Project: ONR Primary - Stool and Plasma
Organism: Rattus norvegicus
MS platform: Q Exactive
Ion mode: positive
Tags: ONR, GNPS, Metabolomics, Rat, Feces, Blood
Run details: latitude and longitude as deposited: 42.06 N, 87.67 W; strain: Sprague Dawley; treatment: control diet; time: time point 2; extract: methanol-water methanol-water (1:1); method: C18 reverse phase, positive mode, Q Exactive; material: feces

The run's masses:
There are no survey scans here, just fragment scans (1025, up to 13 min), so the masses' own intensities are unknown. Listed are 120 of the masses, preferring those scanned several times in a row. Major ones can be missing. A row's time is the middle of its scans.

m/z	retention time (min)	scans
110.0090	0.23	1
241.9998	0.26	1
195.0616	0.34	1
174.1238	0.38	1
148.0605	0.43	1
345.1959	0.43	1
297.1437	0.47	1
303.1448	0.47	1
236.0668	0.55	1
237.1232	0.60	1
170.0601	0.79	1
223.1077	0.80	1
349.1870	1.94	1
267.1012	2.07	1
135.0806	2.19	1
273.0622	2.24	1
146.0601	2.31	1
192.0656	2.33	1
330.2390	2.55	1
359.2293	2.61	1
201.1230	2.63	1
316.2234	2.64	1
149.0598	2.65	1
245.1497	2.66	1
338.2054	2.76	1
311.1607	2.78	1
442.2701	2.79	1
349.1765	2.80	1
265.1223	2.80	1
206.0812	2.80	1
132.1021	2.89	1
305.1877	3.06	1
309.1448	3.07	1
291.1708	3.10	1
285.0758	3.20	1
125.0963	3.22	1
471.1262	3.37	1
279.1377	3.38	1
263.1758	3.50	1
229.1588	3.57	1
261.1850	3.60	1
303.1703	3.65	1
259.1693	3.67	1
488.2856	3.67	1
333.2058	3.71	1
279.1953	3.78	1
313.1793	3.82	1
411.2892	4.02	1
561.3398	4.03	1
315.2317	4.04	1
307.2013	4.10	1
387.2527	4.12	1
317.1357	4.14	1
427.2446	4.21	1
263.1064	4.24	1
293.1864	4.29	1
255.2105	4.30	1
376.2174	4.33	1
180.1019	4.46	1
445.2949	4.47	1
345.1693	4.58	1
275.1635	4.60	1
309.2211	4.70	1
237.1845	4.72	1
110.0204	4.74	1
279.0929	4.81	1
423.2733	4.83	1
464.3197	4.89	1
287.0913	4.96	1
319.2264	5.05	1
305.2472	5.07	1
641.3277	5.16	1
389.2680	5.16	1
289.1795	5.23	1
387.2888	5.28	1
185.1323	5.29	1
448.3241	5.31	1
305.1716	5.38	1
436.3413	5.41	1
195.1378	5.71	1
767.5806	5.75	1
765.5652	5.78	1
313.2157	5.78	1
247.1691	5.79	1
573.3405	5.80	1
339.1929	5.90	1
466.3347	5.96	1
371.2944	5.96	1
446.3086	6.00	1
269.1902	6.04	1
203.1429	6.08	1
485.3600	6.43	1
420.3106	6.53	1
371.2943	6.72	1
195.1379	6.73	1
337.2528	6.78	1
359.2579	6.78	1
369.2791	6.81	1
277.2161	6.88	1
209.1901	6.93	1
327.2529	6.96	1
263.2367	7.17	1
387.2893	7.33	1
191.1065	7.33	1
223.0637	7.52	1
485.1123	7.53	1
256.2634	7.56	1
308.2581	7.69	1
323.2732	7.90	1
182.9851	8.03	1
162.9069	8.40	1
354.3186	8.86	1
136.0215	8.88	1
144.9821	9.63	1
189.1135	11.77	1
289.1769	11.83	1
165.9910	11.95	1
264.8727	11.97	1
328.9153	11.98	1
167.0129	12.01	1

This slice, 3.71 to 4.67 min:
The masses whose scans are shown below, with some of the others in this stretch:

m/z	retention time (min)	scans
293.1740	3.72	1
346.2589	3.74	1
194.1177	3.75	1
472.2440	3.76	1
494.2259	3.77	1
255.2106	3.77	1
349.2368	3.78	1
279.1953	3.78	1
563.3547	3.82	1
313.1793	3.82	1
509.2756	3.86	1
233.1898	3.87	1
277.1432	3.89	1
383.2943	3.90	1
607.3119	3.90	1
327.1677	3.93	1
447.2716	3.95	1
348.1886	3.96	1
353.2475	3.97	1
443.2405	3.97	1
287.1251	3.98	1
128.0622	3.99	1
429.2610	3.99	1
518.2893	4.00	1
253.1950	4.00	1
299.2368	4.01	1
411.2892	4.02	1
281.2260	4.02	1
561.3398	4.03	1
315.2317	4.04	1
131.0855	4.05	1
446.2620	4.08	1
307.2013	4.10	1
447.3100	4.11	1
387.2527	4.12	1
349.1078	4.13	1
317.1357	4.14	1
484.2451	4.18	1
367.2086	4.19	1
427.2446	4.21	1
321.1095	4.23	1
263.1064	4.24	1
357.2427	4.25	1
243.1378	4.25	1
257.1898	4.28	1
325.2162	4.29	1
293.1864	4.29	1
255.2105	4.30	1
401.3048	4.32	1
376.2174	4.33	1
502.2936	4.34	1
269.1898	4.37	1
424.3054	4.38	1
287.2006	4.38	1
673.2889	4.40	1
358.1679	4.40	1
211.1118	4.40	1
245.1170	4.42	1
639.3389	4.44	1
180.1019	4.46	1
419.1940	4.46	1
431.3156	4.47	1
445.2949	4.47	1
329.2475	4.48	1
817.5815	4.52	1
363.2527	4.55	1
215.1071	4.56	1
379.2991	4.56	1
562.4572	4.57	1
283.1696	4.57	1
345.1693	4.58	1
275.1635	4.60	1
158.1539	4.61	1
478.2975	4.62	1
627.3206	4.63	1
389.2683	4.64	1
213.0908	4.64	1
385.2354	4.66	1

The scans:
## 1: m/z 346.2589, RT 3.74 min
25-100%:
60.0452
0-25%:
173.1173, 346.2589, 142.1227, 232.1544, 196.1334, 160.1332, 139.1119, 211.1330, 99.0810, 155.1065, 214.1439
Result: By mass alone: 173.1173 C9H17O3+, 160.1332 C8H18NO2+, 142.1227 C8H16NO+, 139.1119 C9H15O+, 99.0810 C6H11O+.

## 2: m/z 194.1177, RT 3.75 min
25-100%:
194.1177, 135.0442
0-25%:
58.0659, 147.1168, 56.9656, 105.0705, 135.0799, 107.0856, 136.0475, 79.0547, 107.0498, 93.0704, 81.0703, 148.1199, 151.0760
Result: Tentatively (4-carboxyphenyl)methyl-trimethylazanium, C[N+](C)(C)Cc1ccc(C(=O)O)cc1 (C11H16NO2, [M]+).
Ranked candidates for C11H16NO2 [M]+: (4-carboxyphenyl)methyl-trimethylazanium, C[N+](C)(C)Cc1ccc(C(=O)O)cc1, p=0.53 | (3-carboxyphenyl)methyl-trimethylazanium, C[N+](C)(C)Cc1cccc(C(=O)O)c1, p=0.06 | something else, p=0.41
Peak formulas, by exact mass: 194.1177 precursor | 151.0760 C9H11O2+ loss of C2H5N | 135.0799 C9H11O+ loss of C2H5NO | 135.0442 C8H7O2+ loss of C3H9N | 107.0856 C8H11+ loss of C3H5NO2 | 107.0498 C7H7O+ loss of C4H9NO | 105.0705 C8H9+ loss of C3H7NO2 | 93.0704 C7H9+ | 81.0703 C6H9+ | 79.0547 C6H7+ | 58.0659 C3H8N+

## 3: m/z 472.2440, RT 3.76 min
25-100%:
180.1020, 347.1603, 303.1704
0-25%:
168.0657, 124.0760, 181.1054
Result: By mass alone: 168.0657 C8H10NO3+, 124.0760 C7H10NO+.

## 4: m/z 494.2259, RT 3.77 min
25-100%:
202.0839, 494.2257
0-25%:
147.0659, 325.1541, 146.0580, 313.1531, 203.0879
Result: By mass alone: 147.0659 C6H11O4+. Formula candidates: C25H33N3NaO6+ 0.20.

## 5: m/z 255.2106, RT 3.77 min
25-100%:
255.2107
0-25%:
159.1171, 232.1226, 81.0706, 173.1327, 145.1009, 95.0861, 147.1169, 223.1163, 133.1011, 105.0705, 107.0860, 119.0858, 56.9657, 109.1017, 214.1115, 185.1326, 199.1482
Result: Ion formula probably C19H27+.
Peak formulas, by exact mass: 255.2107 precursor | 199.1482 C15H19+ loss of C4H8 | 185.1326 C14H17+ loss of C5H10 | 173.1327 C13H17+ loss of C6H10 | 159.1171 C12H15+ loss of C7H12 | 147.1169 C11H15+ | 145.1009 C11H13+ | 133.1011 C10H13+ | 119.0858 C9H11+ | 109.1017 C8H13+ | 107.0860 C8H11+ | 105.0705 C8H9+ | 95.0861 C7H11+ | 81.0706 C6H9+

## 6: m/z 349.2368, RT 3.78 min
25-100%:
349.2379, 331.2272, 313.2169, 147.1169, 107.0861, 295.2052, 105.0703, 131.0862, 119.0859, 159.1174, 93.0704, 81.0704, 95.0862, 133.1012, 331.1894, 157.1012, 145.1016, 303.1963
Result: [M+H]+ of C21H32O4; a weak lead is Alfadolone, CC12CC(=O)C3C(CCC4CC(O)CCC43C)C1CCC2C(=O)CO or something close to it.
Ranked candidates for C21H32O4 [M+H]+: Alfadolone, CC12CC(=O)C3C(CCC4CC(O)CCC43C)C1CCC2C(=O)CO, p=0.29 | CC(=O)C1(O)CCC2C3CCC4CC(O)CCC4(C)C3C(=O)CC21C, p=0.20 | CC(=O)C1CCC2C3CCC4CC(O)C(O)CC4(C)C3C(=O)CC12C, p=0.07 | something else, p=0.44
Peak formulas, by exact mass: 349.2379 precursor | 331.2272 C21H31O3+ loss of H2O | 313.2169 C21H29O2+ loss of 2 H2O | 303.1963 C19H27O3+ loss of C2H6O | 295.2052 C21H27O+ loss of 3 H2O | 159.1174 C12H15+ | 157.1012 C12H13+ | 147.1169 C11H15+ | 145.1016 C11H13+ | 133.1012 C10H13+ | 131.0862 C10H11+ | 119.0859 C9H11+ | 107.0861 C8H11+ | 105.0703 C8H9+ | 95.0862 C7H11+ | 93.0704 C7H9+ | 81.0704 C6H9+

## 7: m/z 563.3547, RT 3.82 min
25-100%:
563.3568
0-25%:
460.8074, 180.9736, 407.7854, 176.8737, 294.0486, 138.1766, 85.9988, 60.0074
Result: Ion formula probably C30H52NaO8+. This scan alone may not settle the call.

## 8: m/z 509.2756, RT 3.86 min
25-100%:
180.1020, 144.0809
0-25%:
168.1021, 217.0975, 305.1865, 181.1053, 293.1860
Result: By mass alone: 144.0809 C10H10N+. Formula candidates: C28H37N4O5+ 0.35.

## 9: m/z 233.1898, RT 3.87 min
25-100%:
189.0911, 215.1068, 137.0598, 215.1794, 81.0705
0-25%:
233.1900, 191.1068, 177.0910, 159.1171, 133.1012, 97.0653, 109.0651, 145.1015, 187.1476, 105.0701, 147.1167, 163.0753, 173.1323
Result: Ion formula probably C16H25O+. Some main peaks are unassigned, so the spectrum may be mixed.

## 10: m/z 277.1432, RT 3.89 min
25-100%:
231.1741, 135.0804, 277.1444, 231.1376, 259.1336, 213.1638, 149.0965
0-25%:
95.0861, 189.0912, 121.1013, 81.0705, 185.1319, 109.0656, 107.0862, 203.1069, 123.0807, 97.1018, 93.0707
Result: The ion is C16H21O4+.
Ranked candidates: CC(=CCC1=C(C)C(=O)C(C)=C(C)C1=O)CCC(=O)O as [M+H]+, p=0.10 | Cc1c(C)c(O)c(C=CC2(C)CCC(=O)O2)c(C)c1O as [M+H]+, p=0.05 | Tocopheronic acid, CC1=C(C)C(=O)C(CCC(C)(O)CCC(=O)O)=C(C)C1=O as [M+H-H2O]+, p=0.04 | something else, p=0.81
Peak formulas, by exact mass: 277.1444 precursor | 259.1336 C16H19O3+ loss of H2O | 231.1376 C15H19O2+ loss of CH2O2 | 203.1069 C13H15O2+ loss of C3H6O2 | 189.0912 C12H13O2+ loss of C4H8O2 | 149.0965 C10H13O+ | 135.0804 C9H11O+ | 123.0807 C8H11O+ | 121.1013 C9H13+ | 109.0656 C7H9O+ | 107.0862 C8H11+ | 97.1018 C7H13+ | 95.0861 C7H11+ | 93.0707 C7H9+ | 81.0705 C6H9+

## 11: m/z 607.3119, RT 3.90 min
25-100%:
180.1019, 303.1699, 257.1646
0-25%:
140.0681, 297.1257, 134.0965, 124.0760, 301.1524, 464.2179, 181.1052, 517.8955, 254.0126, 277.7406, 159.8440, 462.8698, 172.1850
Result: Ion formula probably C33H43N4O7+.
Peak formulas, by exact mass: 464.2179 C26H30N3O5+ | 303.1699 C17H23N2O3+ | 297.1257 C20H15N3+• | 257.1646 C16H21N2O+ | 180.1019 C10H14NO2+ | 134.0965 C9H12N+ | 124.0760 C7H10NO+

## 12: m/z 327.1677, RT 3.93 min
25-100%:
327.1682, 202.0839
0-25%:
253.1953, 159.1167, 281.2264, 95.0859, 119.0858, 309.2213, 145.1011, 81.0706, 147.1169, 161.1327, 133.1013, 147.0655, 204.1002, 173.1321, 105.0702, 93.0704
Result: Ion formula probably C17H24N2NaO3+. This scan alone may not settle the call.
Peak formulas, by exact mass: 327.1682 precursor | 204.1002 C10H15NNaO2+ | 202.0839 C10H13NNaO2+ | 173.1321 C13H17+ | 161.1327 C12H17+ | 159.1167 C12H15+ | 147.1169 C11H15+ | 145.1011 C11H13+ | 133.1013 C10H13+ | 119.0858 C9H11+ | 105.0702 C8H9+ | 95.0859 C7H11+ | 93.0704 C7H9+ | 81.0706 C6H9+

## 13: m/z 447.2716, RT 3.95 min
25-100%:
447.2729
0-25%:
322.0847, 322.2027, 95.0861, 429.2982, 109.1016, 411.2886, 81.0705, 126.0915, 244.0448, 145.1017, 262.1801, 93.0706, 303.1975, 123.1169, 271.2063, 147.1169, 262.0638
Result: C24H40NaO6+; most likely C24H40O6 as [M+Na]+. No structure assigned.

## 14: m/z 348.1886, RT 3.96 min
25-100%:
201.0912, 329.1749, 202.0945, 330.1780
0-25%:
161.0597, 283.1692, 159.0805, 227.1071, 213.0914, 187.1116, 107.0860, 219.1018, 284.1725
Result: C20H27O5+; most likely C20H26O5 as [M+H]+. No structure assigned. Likely class: Prenol lipids. What was isolated is the M+1 isotope of that ion.

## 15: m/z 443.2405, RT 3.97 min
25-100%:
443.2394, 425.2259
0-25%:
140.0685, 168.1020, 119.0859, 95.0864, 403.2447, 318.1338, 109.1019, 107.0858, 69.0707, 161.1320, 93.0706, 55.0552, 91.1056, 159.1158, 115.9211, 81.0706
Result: Ion formula probably C24H36NaO6+.

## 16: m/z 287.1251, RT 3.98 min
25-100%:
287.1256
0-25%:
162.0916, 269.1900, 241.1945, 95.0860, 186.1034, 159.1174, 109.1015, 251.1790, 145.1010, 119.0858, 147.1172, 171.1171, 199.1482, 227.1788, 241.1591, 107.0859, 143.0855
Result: C15H20NaO4+; most likely C15H20O4 as [M+Na]+. No structure assigned.
Peak formulas, by exact mass: 287.1256 precursor | 186.1034 C13H14O+• | 171.1171 C13H15+ | 159.1174 C12H15+ | 147.1172 C11H15+ | 145.1010 C11H13+ | 143.0855 C11H11+ | 119.0858 C9H11+ | 109.1015 C8H13+ | 107.0859 C8H11+ | 95.0860 C7H11+

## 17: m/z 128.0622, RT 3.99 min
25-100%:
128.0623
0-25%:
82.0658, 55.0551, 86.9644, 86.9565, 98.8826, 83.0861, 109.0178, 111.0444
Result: Unassigned.

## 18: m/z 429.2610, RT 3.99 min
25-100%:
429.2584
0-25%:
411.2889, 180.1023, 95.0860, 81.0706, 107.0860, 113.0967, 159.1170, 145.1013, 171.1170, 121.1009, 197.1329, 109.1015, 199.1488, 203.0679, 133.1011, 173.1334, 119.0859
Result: By mass alone: 173.1334 C13H17+, 171.1170 C13H15+, 159.1170 C12H15+, 145.1013 C11H13+, 133.1011 C10H13+, 121.1009 C9H13+, 119.0859 C9H11+, 113.0967 C7H13O+, 109.1015 C8H13+, 107.0860 C8H11+, 95.0860 C7H11+, 81.0706 C6H9+.

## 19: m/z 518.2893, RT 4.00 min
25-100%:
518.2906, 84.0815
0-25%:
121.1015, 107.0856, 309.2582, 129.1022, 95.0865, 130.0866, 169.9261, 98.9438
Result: Ion formula probably C27H45NNaO5S+. This scan alone may not settle the call.
Peak formulas, by exact mass: 518.2906 precursor | 130.0866 C6H12NO2+ | 121.1015 C9H13+ | 107.0856 C8H11+ | 95.0865 C7H11+ | 84.0815 C5H10N+

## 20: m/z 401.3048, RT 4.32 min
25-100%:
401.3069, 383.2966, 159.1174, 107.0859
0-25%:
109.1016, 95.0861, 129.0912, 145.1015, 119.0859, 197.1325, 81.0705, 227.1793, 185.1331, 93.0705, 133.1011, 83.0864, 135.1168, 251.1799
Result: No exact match. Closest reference: Alfaxalone, CC(=O)C1CCC2C3CCC4CC(O)CCC4(C)C3C(=O)CC12C ([M+H]+ 333.2424), shifted by +68.0626 (+C5H8). That gives C26H40O3 ([M+H]+). Treat the relationship as a lead only.
Peak formulas, by exact mass: 401.3069 precursor | 383.2966 C26H39O2+ loss of H2O | 227.1793 C17H23+ | 197.1325 C15H17+ | 185.1331 C14H17+ | 159.1174 C12H15+ | 145.1015 C11H13+ | 135.1168 C10H15+ | 133.1011 C10H13+ | 119.0859 C9H11+ | 109.1016 C8H13+ | 107.0859 C8H11+ | 95.0861 C7H11+ | 93.0705 C7H9+ | 83.0864 C6H11+ | 81.0705 C6H9+

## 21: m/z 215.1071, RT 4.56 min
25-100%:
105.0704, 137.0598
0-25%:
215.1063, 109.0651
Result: [M+H]+ of C14H14O2; a weak lead is Dihydropinosylvin, Oc1cc(O)cc(CCc2ccccc2)c1 or something close to it.
Peak formulas, by exact mass: 215.1063 precursor | 137.0598 C8H9O2+ loss of C6H6 | 109.0651 C7H9O+ | 105.0704 C8H9+

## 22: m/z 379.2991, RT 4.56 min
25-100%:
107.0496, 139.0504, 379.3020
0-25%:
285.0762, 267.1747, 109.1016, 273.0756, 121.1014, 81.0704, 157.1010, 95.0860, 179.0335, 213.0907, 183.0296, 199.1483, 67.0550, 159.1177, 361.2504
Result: Ion formula probably C27H39O+. This scan alone may not settle the call.
Peak formulas, by exact mass: 379.3020 precursor | 267.1747 C19H23O+ | 199.1483 C15H19+ | 159.1177 C12H15+ | 157.1010 C12H13+ | 121.1014 C9H13+ | 109.1016 C8H13+ | 107.0496 C7H7O+ | 95.0860 C7H11+ | 81.0704 C6H9+ | 67.0550 C5H7+

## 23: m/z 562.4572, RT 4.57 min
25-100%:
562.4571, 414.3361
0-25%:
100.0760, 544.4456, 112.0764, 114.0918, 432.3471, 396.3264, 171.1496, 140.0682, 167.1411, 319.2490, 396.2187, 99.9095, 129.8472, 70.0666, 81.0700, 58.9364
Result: The ion is C33H60N3O4+. This scan alone may not settle the call.
Ranked candidates for C33H59N3O4 [M+H]+: CC(=O)NCCCCNCCCNC(=O)CCC(C)C1CCC2C3CCC4CC(O)CCC4(C)C3CC(O)C12C, p=0.08 | CC(=O)NCCCCNCCCNC(=O)CCC(C)C1CCC2C3CC(O)C4CC(O)CCC4(C)C3CCC12C, p=0.05 | something else, p=0.87
Peak formulas, by exact mass: 562.4571 precursor | 432.3471 C27H46NO3+ | 414.3361 C27H44NO2+ | 171.1496 C9H19N2O+ | 114.0918 C6H12NO+ | 112.0764 C6H10NO+ | 100.0760 C5H10NO+ | 81.0700 C6H9+

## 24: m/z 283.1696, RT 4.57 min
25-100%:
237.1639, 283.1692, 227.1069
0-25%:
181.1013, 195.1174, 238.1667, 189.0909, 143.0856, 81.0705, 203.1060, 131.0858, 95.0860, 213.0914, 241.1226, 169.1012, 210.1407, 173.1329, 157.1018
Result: Ion formula probably C19H23O2+.
Peak formulas, by exact mass: 283.1692 precursor | 241.1226 C16H17O2+ loss of C3H6 | 237.1639 C18H21+ loss of CH2O2 | 227.1069 C15H15O2+ loss of C4H8 | 213.0914 C14H13O2+ loss of C5H10 | 195.1174 C15H15+ loss of C4H8O2 | 189.0909 C12H13O2+ loss of C7H10 | 181.1013 C14H13+ | 173.1329 C13H17+ | 169.1012 C13H13+ | 157.1018 C12H13+ | 143.0856 C11H11+ | 131.0858 C10H11+ | 95.0860 C7H11+ | 81.0705 C6H9+

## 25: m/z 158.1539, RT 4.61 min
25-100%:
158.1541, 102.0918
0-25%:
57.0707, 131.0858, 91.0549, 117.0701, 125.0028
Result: C9H20NO+; most likely C9H19NO as [M+H]+. No structure assigned. This scan alone may not settle the call.
Peak formulas, by exact mass: 158.1541 precursor | 102.0918 C5H12NO+ loss of C4H8 | 57.0707 C4H9+

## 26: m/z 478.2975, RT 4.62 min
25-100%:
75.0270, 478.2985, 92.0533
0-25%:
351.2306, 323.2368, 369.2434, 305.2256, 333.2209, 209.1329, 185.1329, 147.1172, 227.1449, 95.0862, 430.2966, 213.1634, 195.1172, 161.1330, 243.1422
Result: C27H44NO4S+; most likely C27H43NO4S as [M+H]+. No structure assigned.
Ranked candidates for C27H43NO4S [M+H]+: CSCCNC(=O)CCC(C)C1CCC2C3C(=O)CC4CC(O)CCC4(C)C3CC(=O)C12C (in silico), p=0.19 | something else, p=0.81
Peak formulas, by exact mass: 478.2985 precursor | 430.2966 C26H40NO4+ loss of CH4S | 369.2434 C24H33O3+ | 333.2209 C24H29O+ | 323.2368 C23H31O+ | 243.1422 C13H23O2S+ | 213.1634 C16H21+ | 209.1329 C16H17+ | 195.1172 C15H15+ | 185.1329 C14H17+ | 161.1330 C12H17+ | 147.1172 C11H15+ | 95.0862 C7H11+ | 92.0533 C3H10NS+ | 75.0270 C3H7S+

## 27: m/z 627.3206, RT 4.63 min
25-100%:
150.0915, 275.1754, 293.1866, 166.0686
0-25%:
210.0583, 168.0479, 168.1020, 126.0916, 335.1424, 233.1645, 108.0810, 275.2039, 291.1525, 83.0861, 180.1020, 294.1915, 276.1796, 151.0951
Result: C33H47N4O6S+; most likely C33H46N4O6S as [M+H]+. No structure assigned.
Peak formulas, by exact mass: 293.1866 C16H25N2O3+ | 291.1525 C16H23N2OS+ | 275.2039 C15H31O2S+ | 275.1754 C16H23N2O2+ | 233.1645 C14H21N2O+ | 210.0583 C10H12NO2S+ | 180.1020 C10H14NO2+ | 168.1020 C9H14NO2+ | 168.0479 C8H10NOS+ | 166.0686 C9H12NS+ | 150.0915 C9H12NO+ | 126.0916 C7H12NO+ | 108.0810 C7H10N+ | 83.0861 C6H11+

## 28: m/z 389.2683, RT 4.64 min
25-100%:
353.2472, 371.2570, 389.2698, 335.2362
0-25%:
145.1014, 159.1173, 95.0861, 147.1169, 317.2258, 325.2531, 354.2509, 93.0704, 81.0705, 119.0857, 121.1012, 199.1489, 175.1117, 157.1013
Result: C24H37O4+; most likely C24H40O6 as [M+H-2H2O]+. No structure assigned.
Ranked candidates: 3beta,7alpha,12alpha-Trihydroxychol-5-en-24-oic Acid, CC(CCC(=O)O)C1CCC2C3C(O)C=C4CC(O)CCC4(C)C3CC(O)C12C as [M+H-H2O]+, p=0.11 | CC(CCC(=O)O)C1CCC2C3C(O)C(O)C4CC(O)CCC4(C)C3CC(O)C12C as [M+H-2H2O]+, p=0.05 | CC(CCC(=O)O)C1CCC2C3C(=O)C(O)C4CC(O)CCC4(C)C3CCC12C as [M+H-H2O]+, p=0.04 | something else, p=0.80
Peak formulas, by exact mass: 389.2698 precursor | 353.2472 C24H33O2+ loss of 2 H2O | 325.2531 C23H33O+ loss of CH2O2 + H2O | 199.1489 C15H19+ | 175.1117 C12H15O+ | 159.1173 C12H15+ | 157.1013 C12H13+ | 147.1169 C11H15+ | 145.1014 C11H13+ | 121.1012 C9H13+ | 119.0857 C9H11+ | 95.0861 C7H11+ | 93.0704 C7H9+ | 81.0705 C6H9+

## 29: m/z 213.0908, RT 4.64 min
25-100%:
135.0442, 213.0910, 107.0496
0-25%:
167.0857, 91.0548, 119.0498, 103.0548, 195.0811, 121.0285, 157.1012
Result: Tentatively Pinosylvin, Oc1cc(O)cc(C=Cc2ccccc2)c1 (C14H12O2, [M+H]+).
Ranked candidates for C14H12O2 [M+H]+: Pinosylvin, Oc1cc(O)cc(C=Cc2ccccc2)c1, p=0.61 | 2-phenyl-2,3-dihydro-1-benzofuran-4-ol, Oc1cccc2c1CC(c1ccccc1)O2, p=0.04 | something else, p=0.35
Peak formulas, by exact mass: 213.0910 precursor | 195.0811 C14H11O+ loss of H2O | 167.0857 C13H11+ loss of CH2O2 | 157.1012 C12H13+ loss of C2O2 | 135.0442 C8H7O2+ loss of C6H6 | 121.0285 C7H5O2+ loss of C7H8 | 119.0498 C8H7O+ loss of C6H6O | 107.0496 C7H7O+ | 103.0548 C8H7+ | 91.0548 C7H7+

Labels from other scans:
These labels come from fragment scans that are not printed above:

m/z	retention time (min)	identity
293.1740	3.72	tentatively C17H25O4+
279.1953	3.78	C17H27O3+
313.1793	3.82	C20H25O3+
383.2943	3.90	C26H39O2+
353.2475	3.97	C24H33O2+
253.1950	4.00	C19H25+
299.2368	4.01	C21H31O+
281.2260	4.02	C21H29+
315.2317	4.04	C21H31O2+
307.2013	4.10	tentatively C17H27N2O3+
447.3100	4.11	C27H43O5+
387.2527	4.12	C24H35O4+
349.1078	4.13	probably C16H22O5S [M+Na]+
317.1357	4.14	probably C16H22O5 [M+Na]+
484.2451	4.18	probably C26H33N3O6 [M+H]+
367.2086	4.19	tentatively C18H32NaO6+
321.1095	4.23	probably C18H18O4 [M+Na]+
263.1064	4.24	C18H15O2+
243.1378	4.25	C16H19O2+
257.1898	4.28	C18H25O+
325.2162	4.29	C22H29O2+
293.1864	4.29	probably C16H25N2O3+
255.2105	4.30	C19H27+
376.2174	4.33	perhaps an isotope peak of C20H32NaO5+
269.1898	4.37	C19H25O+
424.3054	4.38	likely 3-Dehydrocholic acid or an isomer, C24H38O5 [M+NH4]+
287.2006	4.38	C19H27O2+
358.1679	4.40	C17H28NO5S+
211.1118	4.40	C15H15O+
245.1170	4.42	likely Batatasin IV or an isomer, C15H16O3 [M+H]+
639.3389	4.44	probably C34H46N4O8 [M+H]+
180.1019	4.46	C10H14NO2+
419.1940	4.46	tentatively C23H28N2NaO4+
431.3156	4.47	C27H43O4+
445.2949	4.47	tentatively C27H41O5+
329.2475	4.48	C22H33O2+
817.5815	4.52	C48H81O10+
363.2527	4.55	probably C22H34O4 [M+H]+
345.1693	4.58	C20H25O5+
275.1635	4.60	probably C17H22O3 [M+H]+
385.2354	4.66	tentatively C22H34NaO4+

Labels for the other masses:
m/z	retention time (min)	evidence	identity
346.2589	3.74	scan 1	unlabelled
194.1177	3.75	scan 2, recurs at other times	tentatively (4-carboxyphenyl)methyl-trimethylazanium, C11H16NO2 [M]+, usually a lab contaminant (perhaps background, or a peak's tail)
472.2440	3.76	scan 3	unlabelled
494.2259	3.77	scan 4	unlabelled
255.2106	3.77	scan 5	tentatively C19H27+
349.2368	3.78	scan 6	tentatively Alfadolone or an isomer, C21H32O4 [M+H]+
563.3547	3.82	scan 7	tentatively C30H52NaO8+
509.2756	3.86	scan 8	unlabelled
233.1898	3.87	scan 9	tentatively C16H25O+ (the spectrum may be mixed)
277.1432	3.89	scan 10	C16H21O4+
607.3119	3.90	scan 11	tentatively C33H43N4O7+
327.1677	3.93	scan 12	tentatively C17H24N2NaO3+
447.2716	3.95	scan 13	probably C24H40O6 [M+Na]+
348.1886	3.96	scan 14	perhaps an isotope peak of C20H27O5+
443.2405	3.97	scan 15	tentatively C24H36NaO6+
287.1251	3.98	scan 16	probably C15H20O4 [M+Na]+
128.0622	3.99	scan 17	unlabelled
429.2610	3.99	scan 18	unlabelled
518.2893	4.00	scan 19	tentatively C27H45NNaO5S+
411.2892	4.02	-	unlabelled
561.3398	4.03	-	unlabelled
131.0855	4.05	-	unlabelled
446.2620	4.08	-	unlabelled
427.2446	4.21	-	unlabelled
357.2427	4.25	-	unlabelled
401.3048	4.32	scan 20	probably C26H40O3 [M+H]+
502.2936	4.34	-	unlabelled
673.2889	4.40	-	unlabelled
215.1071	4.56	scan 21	tentatively Dihydropinosylvin or an isomer, C14H14O2 [M+H]+
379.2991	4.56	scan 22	tentatively C27H39O+
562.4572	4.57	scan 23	probably C33H60N3O4+
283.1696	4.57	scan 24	tentatively C19H23O2+
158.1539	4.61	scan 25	probably C9H19NO [M+H]+
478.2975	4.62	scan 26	probably C27H43NO4S [M+H]+
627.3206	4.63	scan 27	probably C33H46N4O6S [M+H]+
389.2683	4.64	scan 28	probably C24H40O6 [M+H-2H2O]+
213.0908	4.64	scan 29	tentatively Pinosylvin, C14H12O2 [M+H]+